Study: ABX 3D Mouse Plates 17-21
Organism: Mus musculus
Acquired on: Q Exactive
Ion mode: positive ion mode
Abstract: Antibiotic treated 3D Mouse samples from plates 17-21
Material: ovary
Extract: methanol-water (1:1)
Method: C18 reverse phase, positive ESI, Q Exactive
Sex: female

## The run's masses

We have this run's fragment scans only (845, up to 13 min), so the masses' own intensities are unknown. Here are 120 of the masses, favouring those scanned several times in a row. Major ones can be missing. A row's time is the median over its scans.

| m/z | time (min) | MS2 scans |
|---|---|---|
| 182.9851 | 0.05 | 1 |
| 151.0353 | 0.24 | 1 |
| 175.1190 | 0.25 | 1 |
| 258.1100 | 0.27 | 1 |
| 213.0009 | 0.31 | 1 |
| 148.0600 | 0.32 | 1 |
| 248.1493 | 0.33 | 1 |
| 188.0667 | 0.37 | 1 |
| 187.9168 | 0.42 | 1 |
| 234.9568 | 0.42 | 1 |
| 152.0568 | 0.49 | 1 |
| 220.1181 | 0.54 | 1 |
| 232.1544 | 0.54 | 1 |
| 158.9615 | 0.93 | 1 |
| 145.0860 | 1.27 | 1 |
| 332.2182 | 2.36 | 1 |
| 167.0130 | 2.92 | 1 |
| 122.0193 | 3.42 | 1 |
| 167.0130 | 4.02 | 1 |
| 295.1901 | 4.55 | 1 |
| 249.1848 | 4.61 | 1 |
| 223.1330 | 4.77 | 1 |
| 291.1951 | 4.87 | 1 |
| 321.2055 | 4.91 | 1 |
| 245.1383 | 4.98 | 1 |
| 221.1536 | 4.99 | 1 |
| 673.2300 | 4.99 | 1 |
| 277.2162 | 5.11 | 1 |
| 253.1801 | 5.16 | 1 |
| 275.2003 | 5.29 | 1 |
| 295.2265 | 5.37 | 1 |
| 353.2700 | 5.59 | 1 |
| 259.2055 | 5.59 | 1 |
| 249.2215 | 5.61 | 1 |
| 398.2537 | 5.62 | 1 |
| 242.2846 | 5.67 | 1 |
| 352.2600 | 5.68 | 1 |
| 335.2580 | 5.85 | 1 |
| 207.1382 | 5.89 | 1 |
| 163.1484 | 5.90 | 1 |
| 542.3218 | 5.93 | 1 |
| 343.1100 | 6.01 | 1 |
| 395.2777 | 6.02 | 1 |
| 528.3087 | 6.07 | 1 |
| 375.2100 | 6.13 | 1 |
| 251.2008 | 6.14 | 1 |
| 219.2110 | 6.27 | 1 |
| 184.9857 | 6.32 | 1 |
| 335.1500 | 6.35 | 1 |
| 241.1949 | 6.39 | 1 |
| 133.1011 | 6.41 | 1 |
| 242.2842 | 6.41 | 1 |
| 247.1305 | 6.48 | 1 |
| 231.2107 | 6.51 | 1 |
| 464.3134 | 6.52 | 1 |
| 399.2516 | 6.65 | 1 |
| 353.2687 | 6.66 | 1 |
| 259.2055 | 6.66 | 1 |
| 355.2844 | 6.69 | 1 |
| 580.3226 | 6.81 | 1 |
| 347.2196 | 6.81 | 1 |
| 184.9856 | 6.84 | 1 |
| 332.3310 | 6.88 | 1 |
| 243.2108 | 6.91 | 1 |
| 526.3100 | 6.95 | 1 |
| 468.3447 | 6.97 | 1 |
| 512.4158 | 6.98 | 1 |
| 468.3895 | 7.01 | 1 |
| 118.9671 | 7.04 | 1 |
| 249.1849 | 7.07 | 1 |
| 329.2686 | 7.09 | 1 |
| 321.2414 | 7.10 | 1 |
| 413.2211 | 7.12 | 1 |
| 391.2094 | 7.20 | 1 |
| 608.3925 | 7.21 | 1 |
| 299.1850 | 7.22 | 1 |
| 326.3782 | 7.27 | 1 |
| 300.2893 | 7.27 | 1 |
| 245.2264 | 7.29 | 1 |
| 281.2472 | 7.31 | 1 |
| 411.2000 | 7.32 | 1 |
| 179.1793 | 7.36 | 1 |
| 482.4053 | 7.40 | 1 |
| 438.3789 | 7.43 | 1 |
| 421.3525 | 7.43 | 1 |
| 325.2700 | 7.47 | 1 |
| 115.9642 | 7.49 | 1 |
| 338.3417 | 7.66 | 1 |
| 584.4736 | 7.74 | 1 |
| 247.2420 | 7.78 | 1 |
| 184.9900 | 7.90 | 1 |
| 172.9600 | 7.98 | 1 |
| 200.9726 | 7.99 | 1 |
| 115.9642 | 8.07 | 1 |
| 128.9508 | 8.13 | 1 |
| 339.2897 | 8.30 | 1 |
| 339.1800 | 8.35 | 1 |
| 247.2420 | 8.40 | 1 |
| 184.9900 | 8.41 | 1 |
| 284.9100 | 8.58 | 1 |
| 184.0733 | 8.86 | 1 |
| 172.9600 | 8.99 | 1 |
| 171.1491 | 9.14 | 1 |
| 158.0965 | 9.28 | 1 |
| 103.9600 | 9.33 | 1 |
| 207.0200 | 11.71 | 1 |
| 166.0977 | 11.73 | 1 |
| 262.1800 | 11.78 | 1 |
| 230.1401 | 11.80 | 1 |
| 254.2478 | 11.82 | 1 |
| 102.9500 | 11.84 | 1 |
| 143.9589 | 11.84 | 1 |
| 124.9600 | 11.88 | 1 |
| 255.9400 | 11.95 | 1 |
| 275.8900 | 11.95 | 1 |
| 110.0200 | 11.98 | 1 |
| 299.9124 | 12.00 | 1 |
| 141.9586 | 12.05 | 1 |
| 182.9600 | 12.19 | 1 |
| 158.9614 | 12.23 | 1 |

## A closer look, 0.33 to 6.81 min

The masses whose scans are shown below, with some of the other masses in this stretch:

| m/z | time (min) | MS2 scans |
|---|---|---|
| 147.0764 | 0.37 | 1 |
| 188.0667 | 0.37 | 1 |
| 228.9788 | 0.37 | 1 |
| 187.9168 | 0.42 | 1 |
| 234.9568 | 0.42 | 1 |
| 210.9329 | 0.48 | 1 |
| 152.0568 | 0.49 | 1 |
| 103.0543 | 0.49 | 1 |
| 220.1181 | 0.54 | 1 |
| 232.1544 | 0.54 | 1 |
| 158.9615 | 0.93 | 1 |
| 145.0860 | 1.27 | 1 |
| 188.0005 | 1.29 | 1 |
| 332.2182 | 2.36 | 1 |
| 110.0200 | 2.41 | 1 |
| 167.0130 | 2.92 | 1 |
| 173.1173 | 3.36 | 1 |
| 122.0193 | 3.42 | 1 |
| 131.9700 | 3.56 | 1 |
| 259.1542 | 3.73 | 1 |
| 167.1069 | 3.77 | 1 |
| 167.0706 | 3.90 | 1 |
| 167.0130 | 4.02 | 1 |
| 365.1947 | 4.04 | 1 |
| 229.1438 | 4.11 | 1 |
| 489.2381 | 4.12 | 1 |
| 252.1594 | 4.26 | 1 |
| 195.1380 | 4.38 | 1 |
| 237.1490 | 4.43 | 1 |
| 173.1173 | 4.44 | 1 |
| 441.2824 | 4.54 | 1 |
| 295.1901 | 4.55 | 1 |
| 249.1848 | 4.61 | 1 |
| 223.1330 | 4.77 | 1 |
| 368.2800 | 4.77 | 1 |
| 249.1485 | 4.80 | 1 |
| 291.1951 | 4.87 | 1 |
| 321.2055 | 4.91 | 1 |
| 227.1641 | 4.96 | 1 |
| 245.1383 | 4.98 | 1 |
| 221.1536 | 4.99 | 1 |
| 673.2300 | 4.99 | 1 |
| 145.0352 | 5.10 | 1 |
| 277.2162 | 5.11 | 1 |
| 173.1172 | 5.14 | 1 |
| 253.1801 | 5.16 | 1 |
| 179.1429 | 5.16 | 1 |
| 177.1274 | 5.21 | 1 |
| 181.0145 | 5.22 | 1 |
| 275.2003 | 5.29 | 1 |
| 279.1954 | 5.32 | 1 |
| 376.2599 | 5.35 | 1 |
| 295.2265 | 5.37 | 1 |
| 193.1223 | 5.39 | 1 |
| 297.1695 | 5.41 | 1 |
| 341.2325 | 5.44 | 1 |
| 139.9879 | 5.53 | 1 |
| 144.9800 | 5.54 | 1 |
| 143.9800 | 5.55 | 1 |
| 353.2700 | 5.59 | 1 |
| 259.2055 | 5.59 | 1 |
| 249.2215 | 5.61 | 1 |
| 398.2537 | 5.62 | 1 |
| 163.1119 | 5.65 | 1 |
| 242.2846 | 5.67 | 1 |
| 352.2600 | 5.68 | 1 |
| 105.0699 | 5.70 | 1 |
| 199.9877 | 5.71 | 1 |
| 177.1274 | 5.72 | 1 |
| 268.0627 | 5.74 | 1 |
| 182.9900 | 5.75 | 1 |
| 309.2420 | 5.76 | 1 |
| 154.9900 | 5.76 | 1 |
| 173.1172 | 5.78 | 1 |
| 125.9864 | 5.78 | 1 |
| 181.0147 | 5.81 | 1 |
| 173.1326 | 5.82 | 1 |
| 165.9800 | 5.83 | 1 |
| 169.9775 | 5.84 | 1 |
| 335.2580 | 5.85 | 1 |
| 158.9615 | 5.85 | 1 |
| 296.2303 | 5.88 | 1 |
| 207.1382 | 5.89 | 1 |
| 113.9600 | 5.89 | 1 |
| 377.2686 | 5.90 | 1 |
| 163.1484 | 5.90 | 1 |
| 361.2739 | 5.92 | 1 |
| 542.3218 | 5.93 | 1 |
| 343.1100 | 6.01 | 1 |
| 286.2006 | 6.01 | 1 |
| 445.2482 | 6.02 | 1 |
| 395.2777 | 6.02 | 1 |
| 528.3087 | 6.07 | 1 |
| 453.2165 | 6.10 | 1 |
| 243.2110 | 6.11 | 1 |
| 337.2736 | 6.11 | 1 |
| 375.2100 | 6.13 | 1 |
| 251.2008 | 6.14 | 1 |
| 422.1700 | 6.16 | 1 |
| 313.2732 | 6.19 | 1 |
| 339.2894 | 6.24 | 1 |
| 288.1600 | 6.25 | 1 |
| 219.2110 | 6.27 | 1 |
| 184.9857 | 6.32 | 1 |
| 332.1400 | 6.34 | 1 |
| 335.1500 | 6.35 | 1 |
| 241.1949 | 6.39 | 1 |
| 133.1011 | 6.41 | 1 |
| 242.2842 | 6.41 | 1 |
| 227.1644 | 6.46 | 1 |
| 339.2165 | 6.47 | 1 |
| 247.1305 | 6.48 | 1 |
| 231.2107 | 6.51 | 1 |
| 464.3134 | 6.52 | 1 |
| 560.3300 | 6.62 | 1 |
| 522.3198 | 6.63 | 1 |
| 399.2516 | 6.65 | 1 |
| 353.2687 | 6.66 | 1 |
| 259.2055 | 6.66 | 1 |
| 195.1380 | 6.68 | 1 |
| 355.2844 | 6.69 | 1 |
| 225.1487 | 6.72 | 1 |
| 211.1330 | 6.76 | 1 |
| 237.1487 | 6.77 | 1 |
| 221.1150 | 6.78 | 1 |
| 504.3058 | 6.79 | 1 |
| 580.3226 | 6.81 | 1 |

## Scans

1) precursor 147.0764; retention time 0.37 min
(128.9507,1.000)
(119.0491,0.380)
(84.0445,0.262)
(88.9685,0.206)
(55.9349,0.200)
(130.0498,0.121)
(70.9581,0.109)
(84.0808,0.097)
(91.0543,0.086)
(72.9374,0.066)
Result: Ion formula C5H11N2O3+; adduct and structure open. Much of the strong signal is not assigned to this ion.

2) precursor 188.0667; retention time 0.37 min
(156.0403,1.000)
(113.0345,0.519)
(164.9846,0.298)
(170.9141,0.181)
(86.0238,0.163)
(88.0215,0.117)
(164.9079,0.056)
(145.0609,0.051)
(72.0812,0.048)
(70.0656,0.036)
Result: C6H10N3O4+; most likely C6H9N3O4 as [M+H]+. No structure assigned. Estimated probability 0.90.
Assigned peaks: 156.0403 C5H6N3O3+ (loss of CH4O); 145.0609 C5H9N2O3+ (loss of HNCO); 113.0345 C4H5N2O2+ (loss of C2H5NO2); 86.0238 C3H4NO2+; 72.0812 C4H10N+
Chance of each structure for C6H9N3O4 [M+H]+: COCCn1c(=O)[nH]c(=O)[nH]c1=O (in silico) 17%; something else 83%

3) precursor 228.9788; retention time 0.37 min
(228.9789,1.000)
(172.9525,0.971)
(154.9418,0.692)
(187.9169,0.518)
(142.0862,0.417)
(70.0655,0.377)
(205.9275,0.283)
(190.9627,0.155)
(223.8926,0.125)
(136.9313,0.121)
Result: Reads as inorganic or metal-containing ion. Estimated probability 0.80.

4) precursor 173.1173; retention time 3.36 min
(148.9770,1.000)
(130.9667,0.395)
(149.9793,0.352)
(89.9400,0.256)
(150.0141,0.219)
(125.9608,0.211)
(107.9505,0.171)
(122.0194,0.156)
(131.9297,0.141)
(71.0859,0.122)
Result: Ion formula C9H17O3+; adduct and structure open. A better scan would help confirm this. Much of the strong signal is not assigned to this ion.

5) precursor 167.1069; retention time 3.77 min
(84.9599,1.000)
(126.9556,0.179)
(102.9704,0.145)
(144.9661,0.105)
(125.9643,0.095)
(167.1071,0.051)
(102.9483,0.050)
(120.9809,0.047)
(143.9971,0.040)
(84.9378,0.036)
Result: Tentative composition C10H15O2+. Another ion of the same compound would help confirm this. Much of the strong signal is not assigned to this ion.

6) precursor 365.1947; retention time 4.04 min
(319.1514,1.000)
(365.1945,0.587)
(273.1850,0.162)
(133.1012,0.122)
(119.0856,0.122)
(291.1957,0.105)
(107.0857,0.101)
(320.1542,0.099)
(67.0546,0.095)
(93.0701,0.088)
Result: Tentative composition C18H30NaO6+. Estimated probability 0.63.
Assigned peaks: 365.1945 C18H30NaO6+ precursor; 319.1514 C16H24NaO5+ (loss of C2H6O); 291.1957 C18H27O3+; 273.1850 C18H25O2+; 133.1012 C10H13+; 119.0856 C9H11+; 107.0857 C8H11+; 93.0701 C7H9+; 67.0546 C5H7+

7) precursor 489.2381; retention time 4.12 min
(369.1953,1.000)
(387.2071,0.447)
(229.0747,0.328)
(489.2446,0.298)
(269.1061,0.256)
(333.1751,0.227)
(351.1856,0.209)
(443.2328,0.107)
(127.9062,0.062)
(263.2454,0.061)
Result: Candidate ion formulas, none certain: C21H37N4O7S+ 0.19. Losses from the precursor: CH2O2 to 443.2328.

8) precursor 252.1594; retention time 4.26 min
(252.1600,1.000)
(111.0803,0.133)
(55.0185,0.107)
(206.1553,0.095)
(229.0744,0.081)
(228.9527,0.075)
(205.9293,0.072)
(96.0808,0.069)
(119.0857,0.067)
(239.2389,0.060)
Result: Ion formula C14H22NO3+; adduct and structure open.

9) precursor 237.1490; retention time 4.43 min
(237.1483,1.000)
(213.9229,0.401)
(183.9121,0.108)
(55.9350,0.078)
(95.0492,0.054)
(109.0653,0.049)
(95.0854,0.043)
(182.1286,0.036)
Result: Reads as inorganic or metal-containing ion. Estimated probability 0.80.

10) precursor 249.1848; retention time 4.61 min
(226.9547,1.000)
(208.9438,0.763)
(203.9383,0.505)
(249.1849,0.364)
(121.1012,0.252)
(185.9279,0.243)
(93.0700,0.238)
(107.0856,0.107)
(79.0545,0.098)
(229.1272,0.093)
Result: Tentative composition C16H25O2+. Much of the strong signal is not assigned to this ion.

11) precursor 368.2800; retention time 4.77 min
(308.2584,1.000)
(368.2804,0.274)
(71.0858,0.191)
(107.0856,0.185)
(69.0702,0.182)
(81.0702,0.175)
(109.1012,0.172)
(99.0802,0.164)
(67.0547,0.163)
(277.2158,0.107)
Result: Tentative composition C21H38NO4+. Estimated probability 0.73.
Assigned peaks: 368.2804 C21H38NO4+ precursor; 308.2584 C19H34NO2+ (loss of C2H4O2); 277.2158 C18H29O2+ (loss of C3H9NO2); 109.1012 C8H13+; 107.0856 C8H11+; 99.0802 C6H11O+; 81.0702 C6H9+; 71.0858 C5H11+; 69.0702 C5H9+; 67.0547 C5H7+

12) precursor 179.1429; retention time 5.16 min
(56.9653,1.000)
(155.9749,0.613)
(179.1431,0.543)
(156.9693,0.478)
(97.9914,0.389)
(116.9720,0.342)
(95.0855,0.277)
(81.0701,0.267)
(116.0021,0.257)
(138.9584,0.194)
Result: C12H19O+; most likely C12H18O as [M+H]+. No structure assigned. Much of the strong signal is not assigned to this ion.

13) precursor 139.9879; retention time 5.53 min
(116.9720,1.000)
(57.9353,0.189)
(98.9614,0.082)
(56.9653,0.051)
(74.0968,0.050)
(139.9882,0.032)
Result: Reads as inorganic or metal-containing ion. A better scan would help confirm this. Estimated probability 0.78.

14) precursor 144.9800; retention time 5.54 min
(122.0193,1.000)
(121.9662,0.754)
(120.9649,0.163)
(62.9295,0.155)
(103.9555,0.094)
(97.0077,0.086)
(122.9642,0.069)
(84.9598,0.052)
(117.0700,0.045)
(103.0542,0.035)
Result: Reads as inorganic or metal-containing ion. Estimated probability 0.80.

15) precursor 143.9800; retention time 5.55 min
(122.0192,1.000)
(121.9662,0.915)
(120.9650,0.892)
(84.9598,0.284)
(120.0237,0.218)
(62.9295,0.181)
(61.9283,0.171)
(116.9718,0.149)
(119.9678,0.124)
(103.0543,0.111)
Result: Reads as inorganic or metal-containing ion. Estimated probability 0.80.

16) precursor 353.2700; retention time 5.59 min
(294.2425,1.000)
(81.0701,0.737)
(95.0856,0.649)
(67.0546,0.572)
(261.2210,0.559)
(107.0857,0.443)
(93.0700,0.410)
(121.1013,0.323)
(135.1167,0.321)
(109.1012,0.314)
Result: Tentative composition C21H37O4+. Estimated probability 0.78.
Assigned peaks: 261.2210 C18H29O+ (loss of C3H8O3); 135.1167 C10H15+; 121.1013 C9H13+; 109.1012 C8H13+; 107.0857 C8H11+; 95.0856 C7H11+; 93.0700 C7H9+; 81.0701 C6H9+; 67.0546 C5H7+

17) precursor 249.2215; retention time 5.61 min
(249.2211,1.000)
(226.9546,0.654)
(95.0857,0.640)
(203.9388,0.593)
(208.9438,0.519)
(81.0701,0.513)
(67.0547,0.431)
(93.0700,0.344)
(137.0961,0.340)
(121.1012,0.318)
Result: Ion formula C17H29O+; adduct and structure open. Estimated probability 1.00.
Assigned peaks: 249.2211 C17H29O+ precursor; 137.0961 C9H13O+; 121.1012 C9H13+; 95.0857 C7H11+; 93.0700 C7H9+; 81.0701 C6H9+; 67.0547 C5H7+

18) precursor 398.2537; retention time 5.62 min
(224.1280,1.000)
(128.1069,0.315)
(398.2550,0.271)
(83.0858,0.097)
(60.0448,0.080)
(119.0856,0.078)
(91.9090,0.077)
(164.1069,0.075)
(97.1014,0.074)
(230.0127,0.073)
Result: Tentative composition C21H36NO6+. Estimated probability 0.56.
Assigned peaks: 398.2550 C21H36NO6+ precursor; 224.1280 C12H18NO3+; 164.1069 C10H14NO+; 128.1069 C7H14NO+; 119.0856 C9H11+; 97.1014 C7H13+; 83.0858 C6H11+; 60.0448 C2H6NO+

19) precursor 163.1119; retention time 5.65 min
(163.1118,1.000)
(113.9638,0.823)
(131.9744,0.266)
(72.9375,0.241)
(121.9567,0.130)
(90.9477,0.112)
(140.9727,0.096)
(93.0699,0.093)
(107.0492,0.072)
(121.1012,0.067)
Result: Tentative composition C11H15O+. Much of the strong signal is not assigned to this ion.

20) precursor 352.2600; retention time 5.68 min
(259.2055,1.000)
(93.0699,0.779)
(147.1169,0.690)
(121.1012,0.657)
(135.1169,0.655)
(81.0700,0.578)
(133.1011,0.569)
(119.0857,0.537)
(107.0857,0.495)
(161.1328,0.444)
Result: Candidate ion formulas, none certain: C19H34N3O3+ 0.39. Low-mass fragments fit 161.1328 C12H17+, 147.1169 C11H15+, 135.1169 C10H15+, 133.1011 C10H13+, 121.1012 C9H13+, 119.0857 C9H11+, 107.0857 C8H11+, 93.0699 C7H9+, 81.0700 C6H9+.

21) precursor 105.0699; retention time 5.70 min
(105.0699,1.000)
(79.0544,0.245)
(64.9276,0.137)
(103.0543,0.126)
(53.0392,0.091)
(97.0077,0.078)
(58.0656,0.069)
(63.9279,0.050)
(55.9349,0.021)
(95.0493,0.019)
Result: Ion formula C8H9+; adduct and structure open.

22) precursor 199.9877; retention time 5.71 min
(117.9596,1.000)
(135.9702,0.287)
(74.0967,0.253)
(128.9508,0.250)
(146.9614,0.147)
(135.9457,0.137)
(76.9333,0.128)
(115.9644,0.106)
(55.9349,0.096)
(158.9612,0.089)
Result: Reads as inorganic or metal-containing ion. Estimated probability 0.80.

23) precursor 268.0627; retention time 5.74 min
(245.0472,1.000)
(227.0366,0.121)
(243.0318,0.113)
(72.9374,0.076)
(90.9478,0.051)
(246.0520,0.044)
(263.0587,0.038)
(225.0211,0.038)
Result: Reads as iron adduct ion (FeC11H18NO3+). Estimated probability 0.57.

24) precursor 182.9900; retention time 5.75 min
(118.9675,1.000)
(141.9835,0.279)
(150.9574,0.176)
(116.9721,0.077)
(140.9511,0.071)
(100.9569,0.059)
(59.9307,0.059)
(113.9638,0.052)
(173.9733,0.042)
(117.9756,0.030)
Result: Reads as inorganic or metal-containing ion. Estimated probability 0.80.

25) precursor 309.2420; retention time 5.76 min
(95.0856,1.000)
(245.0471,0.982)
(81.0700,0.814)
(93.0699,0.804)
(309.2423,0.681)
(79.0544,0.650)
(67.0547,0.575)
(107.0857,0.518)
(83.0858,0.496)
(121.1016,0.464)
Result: Tentative composition C19H33O3+. Estimated probability 0.88.
Assigned peaks: 309.2423 C19H33O3+ precursor; 121.1016 C9H13+; 107.0857 C8H11+; 95.0856 C7H11+; 93.0699 C7H9+; 83.0858 C6H11+; 81.0700 C6H9+; 79.0544 C6H7+; 67.0547 C5H7+

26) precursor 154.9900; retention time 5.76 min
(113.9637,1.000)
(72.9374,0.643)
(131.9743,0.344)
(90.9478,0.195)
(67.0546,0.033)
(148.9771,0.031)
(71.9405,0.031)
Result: Reads as inorganic or metal-containing ion. Estimated probability 0.80.

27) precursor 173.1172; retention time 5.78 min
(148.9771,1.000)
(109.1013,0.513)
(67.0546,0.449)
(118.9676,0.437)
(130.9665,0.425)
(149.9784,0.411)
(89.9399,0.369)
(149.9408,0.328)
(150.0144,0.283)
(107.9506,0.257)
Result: C9H17O3+; most likely C9H16O3 as [M+H]+. No structure assigned. Much of the strong signal is not assigned to this ion.

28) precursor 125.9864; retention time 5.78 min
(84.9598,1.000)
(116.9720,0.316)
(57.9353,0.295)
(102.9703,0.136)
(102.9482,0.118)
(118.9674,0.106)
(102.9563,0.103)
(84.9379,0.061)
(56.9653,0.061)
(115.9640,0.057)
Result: Reads as inorganic or metal-containing ion. Estimated probability 0.80.

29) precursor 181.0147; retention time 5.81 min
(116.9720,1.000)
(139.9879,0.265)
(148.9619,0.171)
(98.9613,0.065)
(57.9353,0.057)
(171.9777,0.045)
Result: Reads as inorganic or metal-containing ion. Estimated probability 0.80.

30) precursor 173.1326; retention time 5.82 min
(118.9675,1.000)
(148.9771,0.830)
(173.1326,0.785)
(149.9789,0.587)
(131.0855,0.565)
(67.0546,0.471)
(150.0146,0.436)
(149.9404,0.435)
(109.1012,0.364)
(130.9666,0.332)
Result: Ion formula C13H17+; adduct and structure open. A better scan would help confirm this. Much of the strong signal is not assigned to this ion.

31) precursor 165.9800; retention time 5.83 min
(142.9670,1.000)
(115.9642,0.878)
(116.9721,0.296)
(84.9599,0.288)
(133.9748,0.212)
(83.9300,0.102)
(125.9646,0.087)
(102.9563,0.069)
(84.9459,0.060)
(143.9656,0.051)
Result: Reads as inorganic or metal-containing ion. Estimated probability 0.80.

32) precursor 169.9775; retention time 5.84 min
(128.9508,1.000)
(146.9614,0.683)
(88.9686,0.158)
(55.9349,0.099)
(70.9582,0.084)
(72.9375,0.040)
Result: Reads as inorganic or metal-containing ion. Estimated probability 0.80.

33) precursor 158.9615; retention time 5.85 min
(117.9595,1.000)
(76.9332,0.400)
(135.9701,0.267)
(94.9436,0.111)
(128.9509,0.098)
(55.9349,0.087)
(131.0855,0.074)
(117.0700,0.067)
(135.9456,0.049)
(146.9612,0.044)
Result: Reads as salt cluster ion. Estimated probability 0.80.

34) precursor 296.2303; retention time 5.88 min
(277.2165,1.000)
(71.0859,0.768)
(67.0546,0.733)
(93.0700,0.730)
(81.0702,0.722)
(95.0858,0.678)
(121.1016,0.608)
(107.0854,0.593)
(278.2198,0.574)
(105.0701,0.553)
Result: A weak lead: FA 18:3;O, C18H30O3, [M+H]+. The selected precursor is its M+1 isotope peak. Estimated probability 0.51.

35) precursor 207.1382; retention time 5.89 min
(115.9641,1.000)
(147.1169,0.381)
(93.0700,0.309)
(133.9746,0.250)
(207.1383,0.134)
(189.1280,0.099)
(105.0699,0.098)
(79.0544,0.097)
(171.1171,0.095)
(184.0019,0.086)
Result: Ion formula C13H19O2+; adduct and structure open. Much of the strong signal is not assigned to this ion.

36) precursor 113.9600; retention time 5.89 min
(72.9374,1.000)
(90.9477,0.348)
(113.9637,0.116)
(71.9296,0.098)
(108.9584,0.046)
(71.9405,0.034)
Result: Reads as inorganic or metal-containing ion. Estimated probability 0.80.

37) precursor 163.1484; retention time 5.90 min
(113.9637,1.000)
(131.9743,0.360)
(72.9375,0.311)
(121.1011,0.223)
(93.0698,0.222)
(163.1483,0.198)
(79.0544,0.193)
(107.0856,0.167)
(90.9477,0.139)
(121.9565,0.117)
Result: Tentative composition C12H19+. Much of the strong signal is not assigned to this ion.

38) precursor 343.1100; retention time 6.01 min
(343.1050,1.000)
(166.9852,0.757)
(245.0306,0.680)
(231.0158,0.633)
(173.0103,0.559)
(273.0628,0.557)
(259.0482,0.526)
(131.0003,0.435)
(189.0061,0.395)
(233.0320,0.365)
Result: Reads as calcium adduct ion (CaC17H21NO4+). Estimated probability 0.88.

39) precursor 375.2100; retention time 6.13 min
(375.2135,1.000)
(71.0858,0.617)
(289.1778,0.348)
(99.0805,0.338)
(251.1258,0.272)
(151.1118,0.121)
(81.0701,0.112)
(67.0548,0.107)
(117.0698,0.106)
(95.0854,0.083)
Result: Low-mass fragments fit 151.1118 C10H15O+, 117.0698 C9H9+, 99.0805 C6H11O+, 95.0854 C7H11+, 81.0701 C6H9+, 71.0858 C5H11+, 67.0548 C5H7+.

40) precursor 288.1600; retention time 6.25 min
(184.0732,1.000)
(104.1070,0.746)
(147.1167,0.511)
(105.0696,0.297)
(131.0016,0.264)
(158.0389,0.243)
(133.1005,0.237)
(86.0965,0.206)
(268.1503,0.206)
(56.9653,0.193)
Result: Low-mass fragments fit 147.1167 C11H15+, 105.0696 C8H9+, 104.1070 C5H14NO+, 86.0965 C5H12N+. Possible markers: 104.1070 (choline).

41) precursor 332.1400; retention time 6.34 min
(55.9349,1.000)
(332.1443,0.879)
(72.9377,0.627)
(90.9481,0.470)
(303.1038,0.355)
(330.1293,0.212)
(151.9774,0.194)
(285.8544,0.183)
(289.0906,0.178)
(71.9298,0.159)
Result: Reads as iron adduct ion (FeC14H27N3ONa+). Estimated probability 0.55.

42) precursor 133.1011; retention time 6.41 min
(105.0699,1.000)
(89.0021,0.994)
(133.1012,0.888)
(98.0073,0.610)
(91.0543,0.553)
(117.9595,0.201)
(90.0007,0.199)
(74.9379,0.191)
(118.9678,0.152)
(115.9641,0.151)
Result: Ion formula C10H13+; adduct and structure open. Much of the strong signal is not assigned to this ion.

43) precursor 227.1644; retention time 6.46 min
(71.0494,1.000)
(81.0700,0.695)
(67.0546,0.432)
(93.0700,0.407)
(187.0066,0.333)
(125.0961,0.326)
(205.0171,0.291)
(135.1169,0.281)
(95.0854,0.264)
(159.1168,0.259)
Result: C13H23O3+; most likely C13H22O3 as [M+H]+. No structure assigned. Estimated probability 0.72.
Assigned peaks: 159.1168 C12H15+; 135.1169 C10H15+ (loss of C3H8O3); 125.0961 C8H13O+; 95.0854 C7H11+; 93.0700 C7H9+; 81.0700 C6H9+; 71.0494 C4H7O+; 67.0546 C5H7+

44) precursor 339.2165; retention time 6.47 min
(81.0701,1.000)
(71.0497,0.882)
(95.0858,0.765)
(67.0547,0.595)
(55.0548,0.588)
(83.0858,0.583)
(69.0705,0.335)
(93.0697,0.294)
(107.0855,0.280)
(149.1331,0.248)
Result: Tentative composition C19H31O5+. Estimated probability 0.79.
Assigned peaks: 149.1331 C11H17+; 107.0855 C8H11+; 95.0858 C7H11+; 93.0697 C7H9+; 83.0858 C6H11+; 81.0701 C6H9+; 71.0497 C4H7O+; 69.0705 C5H9+; 67.0547 C5H7+; 55.0548 C4H7+

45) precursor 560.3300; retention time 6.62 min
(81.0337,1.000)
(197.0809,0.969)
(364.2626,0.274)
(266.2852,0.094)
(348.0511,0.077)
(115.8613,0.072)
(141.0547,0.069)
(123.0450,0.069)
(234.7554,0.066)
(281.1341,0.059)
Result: Low-mass fragments fit 141.0547 C7H9O3+, 81.0337 C5H5O+.

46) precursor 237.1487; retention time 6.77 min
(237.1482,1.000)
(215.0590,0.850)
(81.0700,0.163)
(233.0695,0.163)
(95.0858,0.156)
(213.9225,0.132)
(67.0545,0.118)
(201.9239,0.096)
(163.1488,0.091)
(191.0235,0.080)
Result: Ion formula C14H21O3+; adduct and structure open. A better scan would help confirm this.

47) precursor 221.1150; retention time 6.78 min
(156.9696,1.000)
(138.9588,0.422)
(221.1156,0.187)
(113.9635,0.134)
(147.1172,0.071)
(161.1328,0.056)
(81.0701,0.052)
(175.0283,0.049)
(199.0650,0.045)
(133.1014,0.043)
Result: Reads as inorganic or metal-containing ion. A better scan would help confirm this. Estimated probability 0.78.

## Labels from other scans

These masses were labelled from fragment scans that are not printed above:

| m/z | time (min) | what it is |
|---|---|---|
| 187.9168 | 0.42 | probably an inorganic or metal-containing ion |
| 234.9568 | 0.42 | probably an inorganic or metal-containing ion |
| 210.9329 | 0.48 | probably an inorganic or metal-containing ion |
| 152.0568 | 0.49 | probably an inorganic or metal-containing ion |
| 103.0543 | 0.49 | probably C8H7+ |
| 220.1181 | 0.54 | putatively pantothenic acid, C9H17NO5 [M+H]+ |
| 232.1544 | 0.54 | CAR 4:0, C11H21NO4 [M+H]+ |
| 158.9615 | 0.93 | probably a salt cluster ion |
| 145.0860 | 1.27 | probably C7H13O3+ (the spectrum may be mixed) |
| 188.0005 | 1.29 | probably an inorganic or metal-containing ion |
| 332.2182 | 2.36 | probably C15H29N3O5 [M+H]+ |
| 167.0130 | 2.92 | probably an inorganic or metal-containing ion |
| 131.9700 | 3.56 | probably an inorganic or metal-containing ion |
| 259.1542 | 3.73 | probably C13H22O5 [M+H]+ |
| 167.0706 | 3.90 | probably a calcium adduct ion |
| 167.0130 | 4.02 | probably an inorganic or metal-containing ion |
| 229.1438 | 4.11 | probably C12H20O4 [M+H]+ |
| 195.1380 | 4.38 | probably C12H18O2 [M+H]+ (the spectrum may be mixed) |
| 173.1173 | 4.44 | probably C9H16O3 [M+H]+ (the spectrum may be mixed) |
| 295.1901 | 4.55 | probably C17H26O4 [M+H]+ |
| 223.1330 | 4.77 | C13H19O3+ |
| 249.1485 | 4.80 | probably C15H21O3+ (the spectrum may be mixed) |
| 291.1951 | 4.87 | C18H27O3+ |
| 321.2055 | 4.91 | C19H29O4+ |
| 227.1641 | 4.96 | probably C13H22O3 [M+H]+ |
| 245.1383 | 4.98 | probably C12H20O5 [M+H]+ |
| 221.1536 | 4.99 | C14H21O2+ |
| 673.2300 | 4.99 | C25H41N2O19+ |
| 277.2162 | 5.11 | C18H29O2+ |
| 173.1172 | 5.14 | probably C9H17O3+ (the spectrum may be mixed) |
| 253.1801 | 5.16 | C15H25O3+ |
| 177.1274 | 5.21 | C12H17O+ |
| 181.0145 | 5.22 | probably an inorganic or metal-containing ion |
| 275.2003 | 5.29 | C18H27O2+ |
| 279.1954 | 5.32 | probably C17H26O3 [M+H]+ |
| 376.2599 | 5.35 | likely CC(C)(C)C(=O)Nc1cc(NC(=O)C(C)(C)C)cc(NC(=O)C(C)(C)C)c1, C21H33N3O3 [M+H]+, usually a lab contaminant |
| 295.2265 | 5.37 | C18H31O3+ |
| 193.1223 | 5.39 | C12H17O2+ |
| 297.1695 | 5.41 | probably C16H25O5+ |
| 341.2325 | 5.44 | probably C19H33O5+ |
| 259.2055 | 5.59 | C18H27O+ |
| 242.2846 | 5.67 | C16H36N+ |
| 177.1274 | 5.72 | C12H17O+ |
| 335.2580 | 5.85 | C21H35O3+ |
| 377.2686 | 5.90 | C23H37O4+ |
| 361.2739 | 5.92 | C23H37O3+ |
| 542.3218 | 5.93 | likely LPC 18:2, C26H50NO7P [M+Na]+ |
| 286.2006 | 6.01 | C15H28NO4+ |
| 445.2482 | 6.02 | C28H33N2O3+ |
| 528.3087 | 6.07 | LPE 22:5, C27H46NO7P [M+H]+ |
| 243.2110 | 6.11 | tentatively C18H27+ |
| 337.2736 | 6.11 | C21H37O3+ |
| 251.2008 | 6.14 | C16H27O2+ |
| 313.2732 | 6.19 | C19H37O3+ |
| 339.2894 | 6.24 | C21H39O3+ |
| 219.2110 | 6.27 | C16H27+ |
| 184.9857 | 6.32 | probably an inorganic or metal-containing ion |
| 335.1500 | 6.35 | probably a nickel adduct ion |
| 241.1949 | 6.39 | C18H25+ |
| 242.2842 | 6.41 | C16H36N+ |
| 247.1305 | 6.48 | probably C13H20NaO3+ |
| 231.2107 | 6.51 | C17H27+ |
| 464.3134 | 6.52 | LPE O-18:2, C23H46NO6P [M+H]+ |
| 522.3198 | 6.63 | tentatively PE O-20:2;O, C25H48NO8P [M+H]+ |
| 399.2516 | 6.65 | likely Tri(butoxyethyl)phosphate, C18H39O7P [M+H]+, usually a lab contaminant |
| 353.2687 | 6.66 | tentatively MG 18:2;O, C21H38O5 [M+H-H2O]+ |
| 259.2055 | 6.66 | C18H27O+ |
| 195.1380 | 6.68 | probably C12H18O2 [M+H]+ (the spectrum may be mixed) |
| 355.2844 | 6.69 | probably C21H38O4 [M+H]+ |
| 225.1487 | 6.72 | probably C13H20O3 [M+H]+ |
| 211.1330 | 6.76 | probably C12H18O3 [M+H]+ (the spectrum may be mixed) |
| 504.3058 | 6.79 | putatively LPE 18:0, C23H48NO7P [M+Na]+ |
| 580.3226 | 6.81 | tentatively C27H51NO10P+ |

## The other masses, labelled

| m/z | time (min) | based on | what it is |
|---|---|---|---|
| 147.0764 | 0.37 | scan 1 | probably C5H11N2O3+ (the spectrum may be mixed) |
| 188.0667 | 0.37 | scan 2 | probably C6H9N3O4 [M+H]+ |
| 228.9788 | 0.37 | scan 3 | probably an inorganic or metal-containing ion |
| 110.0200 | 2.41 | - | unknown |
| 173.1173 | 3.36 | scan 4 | probably C9H17O3+ (the spectrum may be mixed) |
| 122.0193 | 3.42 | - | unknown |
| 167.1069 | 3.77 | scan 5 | tentatively C10H15O2+ (the spectrum may be mixed) |
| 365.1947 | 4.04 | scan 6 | tentatively C18H30NaO6+ |
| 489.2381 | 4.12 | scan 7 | unknown |
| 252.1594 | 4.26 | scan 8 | probably C14H22NO3+ |
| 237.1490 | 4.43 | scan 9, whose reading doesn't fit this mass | unknown |
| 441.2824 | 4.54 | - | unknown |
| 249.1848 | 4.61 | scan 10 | tentatively C16H25O2+ (the spectrum may be mixed) |
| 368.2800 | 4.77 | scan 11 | tentatively C21H38NO4+ |
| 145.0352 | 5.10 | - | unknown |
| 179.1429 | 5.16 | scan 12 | probably C12H18O [M+H]+ (the spectrum may be mixed) |
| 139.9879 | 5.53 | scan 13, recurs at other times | probably an inorganic or metal-containing ion (perhaps background, or a peak's tail) |
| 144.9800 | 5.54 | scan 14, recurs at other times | probably an inorganic or metal-containing ion (perhaps background, or a peak's tail) |
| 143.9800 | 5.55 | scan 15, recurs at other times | probably an inorganic or metal-containing ion (perhaps background, or a peak's tail) |
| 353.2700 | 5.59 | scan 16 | tentatively C21H37O4+ |
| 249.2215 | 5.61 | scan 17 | C17H29O+ |
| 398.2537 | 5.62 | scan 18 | tentatively C21H36NO6+ |
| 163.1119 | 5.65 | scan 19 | tentatively C11H15O+ (the spectrum may be mixed) |
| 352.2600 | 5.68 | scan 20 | unknown |
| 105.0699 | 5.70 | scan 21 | probably C8H9+ |
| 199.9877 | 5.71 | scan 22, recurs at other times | probably an inorganic or metal-containing ion (perhaps background, or a peak's tail) |
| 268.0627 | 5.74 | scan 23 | probably an iron adduct ion |
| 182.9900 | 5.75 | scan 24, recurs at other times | probably an inorganic or metal-containing ion (perhaps background, or a peak's tail) |
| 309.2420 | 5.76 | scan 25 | tentatively C19H33O3+ |
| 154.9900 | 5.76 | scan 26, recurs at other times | probably an inorganic or metal-containing ion (perhaps background, or a peak's tail) |
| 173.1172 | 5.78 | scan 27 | probably C9H16O3 [M+H]+ (the spectrum may be mixed) |
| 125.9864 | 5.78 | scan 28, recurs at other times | probably an inorganic or metal-containing ion (perhaps background, or a peak's tail) |
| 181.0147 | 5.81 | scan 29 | probably an inorganic or metal-containing ion |
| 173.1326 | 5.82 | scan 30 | probably C13H17+ (the spectrum may be mixed) |
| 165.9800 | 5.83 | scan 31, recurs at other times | probably an inorganic or metal-containing ion (perhaps background, or a peak's tail) |
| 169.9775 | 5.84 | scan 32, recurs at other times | probably an inorganic or metal-containing ion (perhaps background, or a peak's tail) |
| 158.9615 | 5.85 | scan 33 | probably a salt cluster ion |
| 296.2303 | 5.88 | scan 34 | perhaps an isotope peak of C18H31O3+ |
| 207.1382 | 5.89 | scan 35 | probably C13H19O2+ (the spectrum may be mixed) |
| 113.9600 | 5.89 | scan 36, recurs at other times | probably an inorganic or metal-containing ion (perhaps background, or a peak's tail) |
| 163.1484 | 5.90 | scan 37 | tentatively C12H19+ (the spectrum may be mixed) |
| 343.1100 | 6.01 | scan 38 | probably a calcium adduct ion |
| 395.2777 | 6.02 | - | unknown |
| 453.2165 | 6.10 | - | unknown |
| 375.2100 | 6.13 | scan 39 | unknown |
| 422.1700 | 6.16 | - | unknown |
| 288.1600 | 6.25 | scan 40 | unknown |
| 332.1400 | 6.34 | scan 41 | probably an iron adduct ion |
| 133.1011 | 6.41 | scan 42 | probably C10H13+ (the spectrum may be mixed) |
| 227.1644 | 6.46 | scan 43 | probably C13H22O3 [M+H]+ |
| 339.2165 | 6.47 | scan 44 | tentatively C19H31O5+ |
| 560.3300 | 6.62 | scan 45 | unknown |
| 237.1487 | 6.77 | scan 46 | probably C14H21O3+ |
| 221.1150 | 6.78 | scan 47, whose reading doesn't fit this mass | unknown |